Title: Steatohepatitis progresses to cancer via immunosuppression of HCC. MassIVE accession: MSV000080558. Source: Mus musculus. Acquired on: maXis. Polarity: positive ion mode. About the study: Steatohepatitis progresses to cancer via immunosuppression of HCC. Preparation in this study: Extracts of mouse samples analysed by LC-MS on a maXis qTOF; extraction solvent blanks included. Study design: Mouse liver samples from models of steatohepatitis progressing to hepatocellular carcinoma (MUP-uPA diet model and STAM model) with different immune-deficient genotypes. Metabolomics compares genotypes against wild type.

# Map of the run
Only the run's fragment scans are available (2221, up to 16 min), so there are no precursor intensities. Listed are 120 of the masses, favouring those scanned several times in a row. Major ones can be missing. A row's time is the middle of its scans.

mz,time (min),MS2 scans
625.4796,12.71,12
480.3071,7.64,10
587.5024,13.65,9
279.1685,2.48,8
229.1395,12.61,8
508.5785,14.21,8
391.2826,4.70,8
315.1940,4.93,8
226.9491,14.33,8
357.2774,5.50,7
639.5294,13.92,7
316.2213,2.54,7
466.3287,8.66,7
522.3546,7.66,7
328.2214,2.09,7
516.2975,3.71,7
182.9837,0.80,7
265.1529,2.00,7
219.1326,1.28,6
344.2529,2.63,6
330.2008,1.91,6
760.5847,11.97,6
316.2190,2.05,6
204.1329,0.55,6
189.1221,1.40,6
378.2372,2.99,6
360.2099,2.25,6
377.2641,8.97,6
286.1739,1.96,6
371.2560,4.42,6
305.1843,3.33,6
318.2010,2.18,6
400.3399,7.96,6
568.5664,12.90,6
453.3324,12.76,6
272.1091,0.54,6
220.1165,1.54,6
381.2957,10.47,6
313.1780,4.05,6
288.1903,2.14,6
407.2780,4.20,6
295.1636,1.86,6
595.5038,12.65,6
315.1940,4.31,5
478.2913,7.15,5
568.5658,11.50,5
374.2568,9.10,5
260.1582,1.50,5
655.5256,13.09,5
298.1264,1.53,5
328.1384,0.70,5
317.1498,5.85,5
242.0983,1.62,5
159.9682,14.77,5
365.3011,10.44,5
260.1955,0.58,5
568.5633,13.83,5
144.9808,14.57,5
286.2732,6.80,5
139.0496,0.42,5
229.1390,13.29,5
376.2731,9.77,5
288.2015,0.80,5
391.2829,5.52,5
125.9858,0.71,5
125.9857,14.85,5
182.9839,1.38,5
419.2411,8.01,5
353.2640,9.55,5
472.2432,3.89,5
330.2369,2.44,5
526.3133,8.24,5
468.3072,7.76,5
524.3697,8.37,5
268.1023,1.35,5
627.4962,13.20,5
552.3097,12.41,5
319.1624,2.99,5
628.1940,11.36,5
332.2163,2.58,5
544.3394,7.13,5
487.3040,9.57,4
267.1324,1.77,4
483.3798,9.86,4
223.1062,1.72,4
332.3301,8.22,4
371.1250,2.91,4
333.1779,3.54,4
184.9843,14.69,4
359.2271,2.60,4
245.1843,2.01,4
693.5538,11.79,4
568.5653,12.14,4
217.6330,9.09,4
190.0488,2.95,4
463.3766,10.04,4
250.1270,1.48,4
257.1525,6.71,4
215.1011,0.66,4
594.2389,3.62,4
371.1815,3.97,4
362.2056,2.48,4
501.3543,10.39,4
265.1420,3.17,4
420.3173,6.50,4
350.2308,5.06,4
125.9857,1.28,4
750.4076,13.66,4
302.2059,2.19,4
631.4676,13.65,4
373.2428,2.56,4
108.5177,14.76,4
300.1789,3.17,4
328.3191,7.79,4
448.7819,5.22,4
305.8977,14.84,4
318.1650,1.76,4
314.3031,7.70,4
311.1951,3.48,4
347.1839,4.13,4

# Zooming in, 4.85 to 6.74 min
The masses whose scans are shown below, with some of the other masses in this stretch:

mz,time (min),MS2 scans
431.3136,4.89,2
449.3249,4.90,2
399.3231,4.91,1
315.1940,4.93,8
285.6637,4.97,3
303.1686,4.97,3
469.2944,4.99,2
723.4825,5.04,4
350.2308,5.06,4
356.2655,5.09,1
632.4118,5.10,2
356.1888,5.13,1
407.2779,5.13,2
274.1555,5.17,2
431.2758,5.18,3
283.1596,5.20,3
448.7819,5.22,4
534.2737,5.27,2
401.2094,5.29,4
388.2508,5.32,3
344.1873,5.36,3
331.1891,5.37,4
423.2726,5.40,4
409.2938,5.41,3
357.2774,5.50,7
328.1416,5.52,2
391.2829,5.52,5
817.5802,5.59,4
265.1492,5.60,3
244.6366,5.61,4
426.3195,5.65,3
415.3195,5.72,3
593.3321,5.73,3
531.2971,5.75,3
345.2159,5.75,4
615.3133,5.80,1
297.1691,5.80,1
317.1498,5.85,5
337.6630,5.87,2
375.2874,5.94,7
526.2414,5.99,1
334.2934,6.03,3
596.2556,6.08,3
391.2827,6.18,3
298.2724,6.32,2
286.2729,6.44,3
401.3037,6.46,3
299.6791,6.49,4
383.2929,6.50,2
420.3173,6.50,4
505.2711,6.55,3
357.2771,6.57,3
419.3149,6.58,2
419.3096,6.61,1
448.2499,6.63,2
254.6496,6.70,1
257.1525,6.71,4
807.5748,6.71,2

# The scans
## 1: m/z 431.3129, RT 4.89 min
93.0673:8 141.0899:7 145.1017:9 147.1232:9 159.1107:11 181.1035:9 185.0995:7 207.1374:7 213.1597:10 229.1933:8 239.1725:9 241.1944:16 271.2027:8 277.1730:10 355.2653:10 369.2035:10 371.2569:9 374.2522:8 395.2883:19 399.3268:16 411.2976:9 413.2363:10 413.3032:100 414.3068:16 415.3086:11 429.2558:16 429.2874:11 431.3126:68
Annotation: The ion is C27H43O4+. A better scan would help confirm this. Confidence 0.97.
Assigned peaks:
- 141.0899 = C8H13O2+
- 145.1017 = C11H13+
- 207.1374 = C13H19O2+
- 229.1933 = C17H25+
- 241.1944 = C18H25+
- 271.2027 = C19H27O+
- 355.2653 = C24H35O2+
- 371.2569 = C24H35O3+
- 413.3032 = C27H41O3+
- 431.3126 = precursor

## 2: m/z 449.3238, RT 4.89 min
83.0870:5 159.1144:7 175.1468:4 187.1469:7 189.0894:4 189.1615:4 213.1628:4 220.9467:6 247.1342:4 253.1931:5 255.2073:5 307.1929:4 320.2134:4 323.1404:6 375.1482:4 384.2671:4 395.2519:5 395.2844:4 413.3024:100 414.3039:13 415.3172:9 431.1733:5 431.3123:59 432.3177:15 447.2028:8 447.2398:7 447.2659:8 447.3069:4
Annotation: [M+H-H2O]+ of C27H46O6; a weak lead is CC(CCCC(CO)C(=O)O)C1CCC2C3C(O)CC4CC(O)CCC4(C)C3CC(O)C12C or something close to it. A better scan would help confirm this. Confidence 0.51.
Assigned peaks:
- 83.0870 = C6H11+
- 175.1468 = C13H19+
- 187.1469 = C14H19+
- 413.3024 = C27H41O3+
- 431.3123 = C27H43O4+

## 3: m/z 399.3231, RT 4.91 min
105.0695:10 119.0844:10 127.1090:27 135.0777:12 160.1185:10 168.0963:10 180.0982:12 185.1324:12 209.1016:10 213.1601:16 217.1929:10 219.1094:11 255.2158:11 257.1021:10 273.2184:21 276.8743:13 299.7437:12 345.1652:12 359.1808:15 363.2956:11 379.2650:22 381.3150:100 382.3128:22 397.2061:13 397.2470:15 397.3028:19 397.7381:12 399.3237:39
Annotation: The ion is C27H43O2+. A better scan would help confirm this. Some main peaks are unassigned, so the spectrum may be mixed.

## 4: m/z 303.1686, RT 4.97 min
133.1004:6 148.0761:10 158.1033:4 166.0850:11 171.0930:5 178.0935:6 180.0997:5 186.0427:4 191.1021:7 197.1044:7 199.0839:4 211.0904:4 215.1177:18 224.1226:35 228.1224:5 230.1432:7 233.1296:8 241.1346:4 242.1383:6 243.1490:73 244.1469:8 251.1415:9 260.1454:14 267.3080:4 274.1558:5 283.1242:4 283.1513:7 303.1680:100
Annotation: Likely formula C17H22N2O3 ([M+H]+, ion C17H23N2O3+). A better scan would help confirm this. Confidence 0.77.
Assigned peaks:
- 133.1004 = C10H13+
- 148.0761 = C9H10NO+
- 166.0850 = C9H12NO2+
- 171.0930 = C11H11N2+
- 215.1177 = C13H15N2O+
- 233.1296 = C13H17N2O2+
- 241.1346 = C15H17N2O+
- 243.1490 = C15H19N2O+
- 303.1680 = precursor

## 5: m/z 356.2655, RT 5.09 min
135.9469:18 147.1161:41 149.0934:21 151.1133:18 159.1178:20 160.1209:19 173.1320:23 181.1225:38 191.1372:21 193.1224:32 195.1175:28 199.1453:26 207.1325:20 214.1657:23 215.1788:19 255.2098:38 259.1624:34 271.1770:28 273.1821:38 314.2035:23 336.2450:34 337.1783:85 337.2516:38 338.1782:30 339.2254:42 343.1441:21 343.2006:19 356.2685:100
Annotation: Tentative composition C24H35O2+. The selected precursor is its M+1 isotope peak.

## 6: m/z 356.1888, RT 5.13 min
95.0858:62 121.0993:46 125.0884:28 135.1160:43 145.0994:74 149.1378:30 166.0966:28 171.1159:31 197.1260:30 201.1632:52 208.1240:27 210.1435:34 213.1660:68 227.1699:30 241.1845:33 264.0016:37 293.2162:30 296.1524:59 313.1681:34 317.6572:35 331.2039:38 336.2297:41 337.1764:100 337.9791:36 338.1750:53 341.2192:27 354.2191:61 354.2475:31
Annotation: By mass alone: 149.1378 C5H17N4O+, 95.0858 C7H11+.

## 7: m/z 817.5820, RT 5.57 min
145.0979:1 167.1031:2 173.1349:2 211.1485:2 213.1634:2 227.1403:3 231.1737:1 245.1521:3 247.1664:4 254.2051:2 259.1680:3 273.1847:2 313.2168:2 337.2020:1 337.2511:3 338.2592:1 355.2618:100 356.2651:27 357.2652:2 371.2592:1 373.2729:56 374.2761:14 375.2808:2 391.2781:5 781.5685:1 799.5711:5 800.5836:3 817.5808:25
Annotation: The ion is C48H81O10+. Confidence 1.00. Likely class: Steroids and steroid derivatives.
Assigned peaks:
- 247.1664 = C16H23O2+
- 355.2618 = C24H35O2+
- 373.2729 = C24H37O3+
- 799.5711 = C48H79O9+
- 817.5808 = precursor

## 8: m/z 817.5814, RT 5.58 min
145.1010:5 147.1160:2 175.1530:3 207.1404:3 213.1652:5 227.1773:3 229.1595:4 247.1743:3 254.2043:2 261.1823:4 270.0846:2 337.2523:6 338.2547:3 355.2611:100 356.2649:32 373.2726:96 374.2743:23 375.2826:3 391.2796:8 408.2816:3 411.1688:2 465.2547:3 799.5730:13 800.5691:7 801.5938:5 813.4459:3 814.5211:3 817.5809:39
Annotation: The ion is C48H81O10+. Confidence 1.00. Likely class: Steroids and steroid derivatives.
Assigned peaks:
- 145.1010 = C11H13+
- 213.1652 = C16H21+
- 229.1595 = C16H21O+
- 261.1823 = C17H25O2+
- 337.2523 = C24H33O+
- 355.2611 = C24H35O2+
- 373.2726 = C24H37O3+
- 799.5730 = C48H79O9+
- 817.5809 = precursor

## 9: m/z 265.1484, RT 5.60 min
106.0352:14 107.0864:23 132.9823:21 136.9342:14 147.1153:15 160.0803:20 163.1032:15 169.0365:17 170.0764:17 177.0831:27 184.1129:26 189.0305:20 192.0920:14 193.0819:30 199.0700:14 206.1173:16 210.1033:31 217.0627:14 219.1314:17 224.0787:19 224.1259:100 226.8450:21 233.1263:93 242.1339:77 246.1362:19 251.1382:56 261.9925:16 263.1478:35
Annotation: By mass alone: 107.0864 C8H11+.

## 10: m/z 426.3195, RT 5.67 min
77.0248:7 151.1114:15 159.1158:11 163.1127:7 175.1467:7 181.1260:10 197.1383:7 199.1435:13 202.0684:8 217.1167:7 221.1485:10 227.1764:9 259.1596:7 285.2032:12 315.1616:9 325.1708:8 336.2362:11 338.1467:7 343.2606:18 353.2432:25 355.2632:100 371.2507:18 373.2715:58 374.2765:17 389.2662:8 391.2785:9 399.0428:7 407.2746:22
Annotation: Likely formula C24H40O5 ([M+NH4]+, ion C24H44NO5+). Confidence 0.90. Likely class: Steroids and steroid derivatives.
Structure candidates for C24H40O5 [M+NH4]+, most likely first:
- cholic acid, CC(CCC(=O)O)C1CCC2C3C(O)CC4CC(O)CCC4(C)C3CC(O)C12C: 0.26
- 1,3,12-Trihydroxycholan-24-oic acid, CC(CCC(=O)O)C1CCC2C3CCC4CC(O)CC(O)C4(C)C3CC(O)C12C: 0.06
- 1beta,3alpha,7alpha-Trihydroxy-5beta-cholan-24-oic Acid, CC(CCC(=O)O)C1CCC2C3C(O)CC4CC(O)CC(O)C4(C)C3CCC12C: 0.05
- CC(CCC(=O)O)C1CC(O)C2C3CCC4CC(O)CCC4(C)C3C(O)CC12C: 0.05
- avicholic acid, CC(CCC(=O)O)C1C(O)CC2C3C(O)CC4CC(O)CCC4(C)C3CCC21C: 0.04
- none of these: 0.54
Assigned peaks:
- 77.0248 = C2H5O3+
- 151.1114 = C10H15O+
- 159.1158 = C12H15+
- 163.1127 = C11H15O+
- 175.1467 = C13H19+
- 285.2032 = C16H29O4+
- 343.2606 = C23H35O2+
- 355.2632 = C24H35O2+
- 373.2715 = C24H37O3+

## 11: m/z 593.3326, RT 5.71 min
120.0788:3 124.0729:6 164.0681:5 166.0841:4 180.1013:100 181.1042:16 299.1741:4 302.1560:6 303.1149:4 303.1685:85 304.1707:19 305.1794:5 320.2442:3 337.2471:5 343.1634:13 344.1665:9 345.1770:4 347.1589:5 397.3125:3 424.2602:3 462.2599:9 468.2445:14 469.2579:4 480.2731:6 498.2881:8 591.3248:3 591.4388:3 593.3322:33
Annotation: Likely formula C33H44N4O6 ([M+H]+, ion C33H45N4O6+). Confidence 0.96. Likely class: Tetrapyrroles and derivatives.
Structure candidates for C33H44N4O6 [M+H]+, most likely first:
- Urobilinogen, CCC1=C(C)C(Cc2[nH]c(Cc3[nH]c(CC4NC(=O)C(C)=C4CC)c(C)c3CCC(=O)O)c(CCC(=O)O)c2C)NC1=O: 0.47
- CCC1=C(C)C(Cc2[nH]c(Cc3[nH]c(CC4NC(=O)C(CC)=C4C)c(C)c3CCC(=O)O)c(CCC(=O)O)c2C)NC1=O: 0.14
- none of these: 0.39
Assigned peaks:
- 180.1013 = C10H14NO2+
- 302.1560 = C21H20NO+
- 305.1794 = C12H25N4O5+
- 344.1665 = C23H22NO2+
- 347.1589 = C18H23N2O5+
- 468.2445 = C26H34N3O5+
- 469.2579 = C28H37O6+
- 480.2731 = C29H38NO5+
- 498.2881 = C29H40NO6+

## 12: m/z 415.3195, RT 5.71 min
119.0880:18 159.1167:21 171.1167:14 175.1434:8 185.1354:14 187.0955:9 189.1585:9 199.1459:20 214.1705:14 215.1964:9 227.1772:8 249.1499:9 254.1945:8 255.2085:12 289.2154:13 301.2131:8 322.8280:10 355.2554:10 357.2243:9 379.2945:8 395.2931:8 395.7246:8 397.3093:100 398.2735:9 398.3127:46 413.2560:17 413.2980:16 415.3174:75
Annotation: The ion is C27H43O3+. Confidence 0.98. Likely class: Steroids and steroid derivatives.
Assigned peaks:
- 159.1167 = C12H15+
- 171.1167 = C13H15+
- 199.1459 = C15H19+
- 227.1772 = C17H23+
- 249.1499 = C15H21O3+
- 255.2085 = C19H27+
- 289.2154 = C19H29O2+
- 301.2131 = C20H29O2+
- 397.3093 = C27H41O2+
- 415.3174 = precursor

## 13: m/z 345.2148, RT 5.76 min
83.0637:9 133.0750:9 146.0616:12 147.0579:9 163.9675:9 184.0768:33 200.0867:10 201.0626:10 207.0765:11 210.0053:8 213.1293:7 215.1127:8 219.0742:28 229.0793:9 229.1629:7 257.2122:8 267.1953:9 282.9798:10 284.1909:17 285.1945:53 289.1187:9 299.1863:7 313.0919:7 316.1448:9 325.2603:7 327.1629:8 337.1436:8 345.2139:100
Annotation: Mass differences fit C2H4O2 to 285.1945.

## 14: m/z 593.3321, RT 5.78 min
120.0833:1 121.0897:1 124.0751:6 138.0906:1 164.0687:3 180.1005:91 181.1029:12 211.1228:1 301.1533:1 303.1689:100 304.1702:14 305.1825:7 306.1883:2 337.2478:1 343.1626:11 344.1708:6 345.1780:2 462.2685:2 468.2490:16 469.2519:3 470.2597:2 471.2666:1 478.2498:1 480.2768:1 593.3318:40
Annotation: Likely formula C33H44N4O6 ([M+H]+, ion C33H45N4O6+). Confidence 0.99. Likely class: Tetrapyrroles and derivatives.
Structure candidates for C33H44N4O6 [M+H]+, most likely first:
- Urobilinogen, CCC1=C(C)C(Cc2[nH]c(Cc3[nH]c(CC4NC(=O)C(C)=C4CC)c(C)c3CCC(=O)O)c(CCC(=O)O)c2C)NC1=O: 0.47
- CCC1=C(C)C(Cc2[nH]c(Cc3[nH]c(CC4NC(=O)C(CC)=C4C)c(C)c3CCC(=O)O)c(CCC(=O)O)c2C)NC1=O: 0.14
- none of these: 0.39
Assigned peaks:
- 124.0751 = C7H10NO+
- 593.3318 = precursor

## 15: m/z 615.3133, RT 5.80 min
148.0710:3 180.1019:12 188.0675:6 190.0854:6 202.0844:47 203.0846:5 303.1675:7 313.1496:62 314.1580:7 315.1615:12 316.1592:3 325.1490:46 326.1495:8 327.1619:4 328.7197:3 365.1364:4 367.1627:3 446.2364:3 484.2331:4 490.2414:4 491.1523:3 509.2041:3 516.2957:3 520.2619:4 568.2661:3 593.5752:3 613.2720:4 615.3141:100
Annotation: Comes out with scan 11, and together they fit one molecule, C33H44N4O6, as [M+H]+ there and [M+Na]+ here. Tentatively Urobilinogen, CCC1=C(C)C(Cc2[nH]c(Cc3[nH]c(CC4NC(=O)C(C)=C4CC)c(C)c3CCC(=O)O)c(CCC(=O)O)c2C)NC1=O (C33H44N4O6, [M+Na]+). Confidence 0.53. Likely class: Tetrapyrroles and derivatives.
Structure candidates for C33H44N4O6 [M+Na]+, most likely first:
- Urobilinogen, CCC1=C(C)C(Cc2[nH]c(Cc3[nH]c(CC4NC(=O)C(C)=C4CC)c(C)c3CCC(=O)O)c(CCC(=O)O)c2C)NC1=O: 0.53
- CCC1=C(C)C(Cc2[nH]c(Cc3[nH]c(CC4NC(=O)C(CC)=C4C)c(C)c3CCC(=O)O)c(CCC(=O)O)c2C)NC1=O: 0.16
- none of these: 0.31
Assigned peaks:
- 148.0710 = C4H10N3O3+
- 180.1019 = C10H14NO2+
- 615.3141 = precursor

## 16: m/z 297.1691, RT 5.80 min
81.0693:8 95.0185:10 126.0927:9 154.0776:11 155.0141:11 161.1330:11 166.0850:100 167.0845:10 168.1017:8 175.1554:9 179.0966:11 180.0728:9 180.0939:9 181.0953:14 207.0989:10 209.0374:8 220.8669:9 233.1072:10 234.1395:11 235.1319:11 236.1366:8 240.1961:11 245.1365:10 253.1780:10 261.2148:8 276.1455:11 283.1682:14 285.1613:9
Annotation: By mass alone: 161.1330 C12H17+, 126.0927 C7H12NO+.

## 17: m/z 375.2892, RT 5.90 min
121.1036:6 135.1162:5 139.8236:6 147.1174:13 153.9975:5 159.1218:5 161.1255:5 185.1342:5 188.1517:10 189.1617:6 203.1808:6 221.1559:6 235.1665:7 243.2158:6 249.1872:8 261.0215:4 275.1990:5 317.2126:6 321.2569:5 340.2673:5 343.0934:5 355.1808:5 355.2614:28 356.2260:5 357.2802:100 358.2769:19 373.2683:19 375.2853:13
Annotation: The ion is C24H39O3+. Confidence 0.93. Likely class: Steroids and steroid derivatives.
Assigned peaks:
- 135.1162 = C10H15+
- 147.1174 = C11H15+
- 185.1342 = C14H17+
- 189.1617 = C14H21+
- 203.1808 = C15H23+
- 235.1665 = C15H23O2+
- 249.1872 = C16H25O2+
- 275.1990 = C18H27O2+
- 317.2126 = C20H29O3+
- 321.2569 = C24H33+
- 357.2802 = C24H37O2+
- 375.2853 = precursor

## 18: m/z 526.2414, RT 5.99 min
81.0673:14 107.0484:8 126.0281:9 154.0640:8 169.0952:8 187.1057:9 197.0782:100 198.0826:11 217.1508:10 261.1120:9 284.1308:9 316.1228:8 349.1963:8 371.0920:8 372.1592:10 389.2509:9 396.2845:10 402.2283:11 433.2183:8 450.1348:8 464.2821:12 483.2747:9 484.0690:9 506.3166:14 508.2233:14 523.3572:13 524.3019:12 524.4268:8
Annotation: No confident match or formula.

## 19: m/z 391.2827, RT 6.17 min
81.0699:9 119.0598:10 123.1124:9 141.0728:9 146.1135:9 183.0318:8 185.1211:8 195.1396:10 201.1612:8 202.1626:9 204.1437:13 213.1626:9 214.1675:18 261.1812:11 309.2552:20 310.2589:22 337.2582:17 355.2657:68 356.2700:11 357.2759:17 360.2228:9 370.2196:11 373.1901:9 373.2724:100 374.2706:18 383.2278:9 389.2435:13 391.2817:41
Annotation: The ion is C24H39O4+. Confidence 0.95.
Assigned peaks:
- 81.0699 = C6H9+
- 195.1396 = C12H19O2+
- 213.1626 = C16H21+
- 309.2552 = C23H33+
- 355.2657 = C24H35O2+
- 373.2724 = C24H37O3+
- 391.2817 = precursor

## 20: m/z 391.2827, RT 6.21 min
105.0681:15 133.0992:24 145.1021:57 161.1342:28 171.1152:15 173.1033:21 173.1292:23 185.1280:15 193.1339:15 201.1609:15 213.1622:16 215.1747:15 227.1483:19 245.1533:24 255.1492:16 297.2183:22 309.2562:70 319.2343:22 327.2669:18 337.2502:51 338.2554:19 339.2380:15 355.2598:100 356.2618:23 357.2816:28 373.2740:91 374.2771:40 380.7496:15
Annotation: The ion is C24H39O4+. Confidence 0.98. Likely class: Steroids and steroid derivatives.
Structure candidates for C24H38O4 [M+H]+, most likely first:
- 3a,7k-chenodeoxy-cholic-acid, CC(CCC(=O)O)C1CCC2C3C(=O)CC4CC(O)CCC4(C)C3CCC12C: 0.26
- 12-Ketolithocholic acid, CC(CCC(=O)O)C1CCC2C3CCC4CC(O)CCC4(C)C3CC(=O)C12C: 0.09
- 3beta-Hydroxy-11-oxo-5beta-cholan-24-oic Acid, CC(CCC(=O)O)C1CCC2C3CCC4CC(O)CCC4(C)C3C(=O)CC12C: 0.04
- none of these: 0.61
Assigned peaks:
- 105.0681 = C8H9+
- 145.1021 = C11H13+
- 171.1152 = C13H15+
- 213.1622 = C16H21+
- 245.1533 = C16H21O2+
- 297.2183 = C21H29O+
- 309.2562 = C23H33+
- 327.2669 = C23H35O+
- 337.2502 = C24H33O+
- 355.2598 = C24H35O2+
- 373.2740 = C24H37O3+

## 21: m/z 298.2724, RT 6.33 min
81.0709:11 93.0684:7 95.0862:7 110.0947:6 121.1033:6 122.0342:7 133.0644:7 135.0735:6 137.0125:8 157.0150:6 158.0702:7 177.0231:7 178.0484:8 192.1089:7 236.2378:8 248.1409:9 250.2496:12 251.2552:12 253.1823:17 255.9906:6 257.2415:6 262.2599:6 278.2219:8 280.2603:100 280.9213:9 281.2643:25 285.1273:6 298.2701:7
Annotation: The ion is C18H36NO2+. Confidence 0.94.
Assigned peaks:
- 81.0709 = C6H9+
- 93.0684 = C7H9+
- 95.0862 = C7H11+
- 110.0947 = C7H12N+
- 236.2378 = C16H30N+
- 280.2603 = C18H34NO+

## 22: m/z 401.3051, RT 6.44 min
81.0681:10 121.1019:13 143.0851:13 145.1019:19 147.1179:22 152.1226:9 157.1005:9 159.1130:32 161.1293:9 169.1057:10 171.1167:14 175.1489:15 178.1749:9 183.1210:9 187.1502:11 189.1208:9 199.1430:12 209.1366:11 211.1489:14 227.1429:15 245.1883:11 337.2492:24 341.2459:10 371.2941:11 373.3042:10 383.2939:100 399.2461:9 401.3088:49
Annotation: The ion is C26H41O3+. Confidence 0.96.
Structure candidates for C26H44O5 [M+H-2H2O]+, most likely first:
- CCOC(=O)CCC(C)C1CCC2C3C(O)C(O)C4CC(O)CCC4(C)C3CCC12C: 0.16
- CCOC(=O)CCC(C)C1CCC2C3C(O)CC4CC(O)CCC4(C)C3CC(O)C12C: 0.08
- none of these: 0.76
Assigned peaks:
- 81.0681 = C6H9+
- 121.1019 = C9H13+
- 143.0851 = C11H11+
- 145.1019 = C11H13+
- 147.1179 = C11H15+
- 157.1005 = C12H13+
- 171.1167 = C13H15+
- 175.1489 = C13H19+
- 211.1489 = C16H19+
- 227.1429 = C16H19O+
- 245.1883 = C17H25O+
- 337.2492 = C24H33O+
- 341.2459 = C23H33O2+
- 371.2941 = C25H39O2+
- 383.2939 = C26H39O2+
- 401.3088 = precursor

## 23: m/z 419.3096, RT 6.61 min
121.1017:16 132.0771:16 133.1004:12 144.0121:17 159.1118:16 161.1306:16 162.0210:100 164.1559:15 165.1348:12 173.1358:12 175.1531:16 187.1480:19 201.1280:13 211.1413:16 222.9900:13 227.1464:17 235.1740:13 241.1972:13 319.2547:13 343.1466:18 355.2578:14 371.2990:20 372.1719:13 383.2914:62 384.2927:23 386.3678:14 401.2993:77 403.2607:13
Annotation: Mass differences fit H2O to 401.2993, 2 H2O to 383.2914. By mass alone: 121.1017 C9H13+.

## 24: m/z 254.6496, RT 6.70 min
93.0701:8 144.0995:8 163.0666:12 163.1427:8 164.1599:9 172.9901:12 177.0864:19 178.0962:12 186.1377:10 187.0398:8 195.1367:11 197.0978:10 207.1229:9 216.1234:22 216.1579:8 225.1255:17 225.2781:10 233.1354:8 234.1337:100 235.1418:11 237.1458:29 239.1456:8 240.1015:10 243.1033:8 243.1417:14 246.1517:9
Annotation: Unknown.

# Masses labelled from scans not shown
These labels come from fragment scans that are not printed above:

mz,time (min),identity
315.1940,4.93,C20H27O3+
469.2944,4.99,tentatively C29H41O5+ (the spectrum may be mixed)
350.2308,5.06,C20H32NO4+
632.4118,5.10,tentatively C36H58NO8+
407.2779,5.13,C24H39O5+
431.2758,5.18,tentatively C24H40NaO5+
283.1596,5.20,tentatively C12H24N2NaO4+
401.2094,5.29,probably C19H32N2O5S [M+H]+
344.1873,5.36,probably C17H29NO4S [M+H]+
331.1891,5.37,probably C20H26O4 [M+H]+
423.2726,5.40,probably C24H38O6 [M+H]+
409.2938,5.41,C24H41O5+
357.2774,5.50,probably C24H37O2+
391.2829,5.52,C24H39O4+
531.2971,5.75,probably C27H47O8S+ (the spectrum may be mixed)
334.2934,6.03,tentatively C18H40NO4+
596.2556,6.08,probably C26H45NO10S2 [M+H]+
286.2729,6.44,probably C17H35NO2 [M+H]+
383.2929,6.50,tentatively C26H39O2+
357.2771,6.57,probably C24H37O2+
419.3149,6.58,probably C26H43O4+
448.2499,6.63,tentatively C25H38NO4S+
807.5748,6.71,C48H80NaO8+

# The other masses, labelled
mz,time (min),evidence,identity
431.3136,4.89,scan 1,probably C27H43O4+
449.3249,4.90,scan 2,"tentatively CC(CCCC(CO)C(=O)O)C1CCC2C3C(O)CC4CC(O)CCC4(C)C3CC(O)C12C or an isomer, C27H46O6 [M+H-H2O]+"
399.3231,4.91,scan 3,probably C27H43O2+ (the spectrum may be mixed)
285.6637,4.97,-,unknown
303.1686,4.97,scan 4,probably C17H22N2O3 [M+H]+
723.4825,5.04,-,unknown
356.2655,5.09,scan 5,perhaps an isotope peak of C24H35O2+
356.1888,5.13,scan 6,unknown
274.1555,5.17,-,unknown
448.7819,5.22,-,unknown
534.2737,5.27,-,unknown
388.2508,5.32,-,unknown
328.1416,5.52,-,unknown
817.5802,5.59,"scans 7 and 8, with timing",probably [2M+H]+ of the molecule that gives 426.3195 (C24H40O5)
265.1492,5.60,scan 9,unknown
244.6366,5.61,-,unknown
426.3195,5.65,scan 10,probably C24H40O5 [M+NH4]+
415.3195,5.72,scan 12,C27H43O3+
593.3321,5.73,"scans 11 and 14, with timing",probably [M+H]+ of the molecule that gives 615.3133 (tentatively Urobilinogen)
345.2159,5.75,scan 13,unknown
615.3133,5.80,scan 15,"tentatively Urobilinogen, C33H44N4O6 [M+Na]+"
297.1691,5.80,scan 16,unknown
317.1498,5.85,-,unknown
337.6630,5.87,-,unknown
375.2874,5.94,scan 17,C24H39O3+
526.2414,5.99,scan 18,unknown
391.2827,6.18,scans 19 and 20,C24H39O4+
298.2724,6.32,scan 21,C18H36NO2+
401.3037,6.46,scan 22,C26H41O3+
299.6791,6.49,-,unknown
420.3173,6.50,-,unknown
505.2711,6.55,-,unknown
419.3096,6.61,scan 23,unknown
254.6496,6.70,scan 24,unknown
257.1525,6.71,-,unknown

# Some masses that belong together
- At 5.65 min, 2 masses probably come from one molecule, C24H40O5: 426.3195 [M+NH4]+ and 817.5802 [2M+H]+.
- At 5.80 min, 2 masses probably come from one molecule, tentatively Urobilinogen (C33H44N4O6): 615.3133 [M+Na]+ and 593.3321 [M+H]+.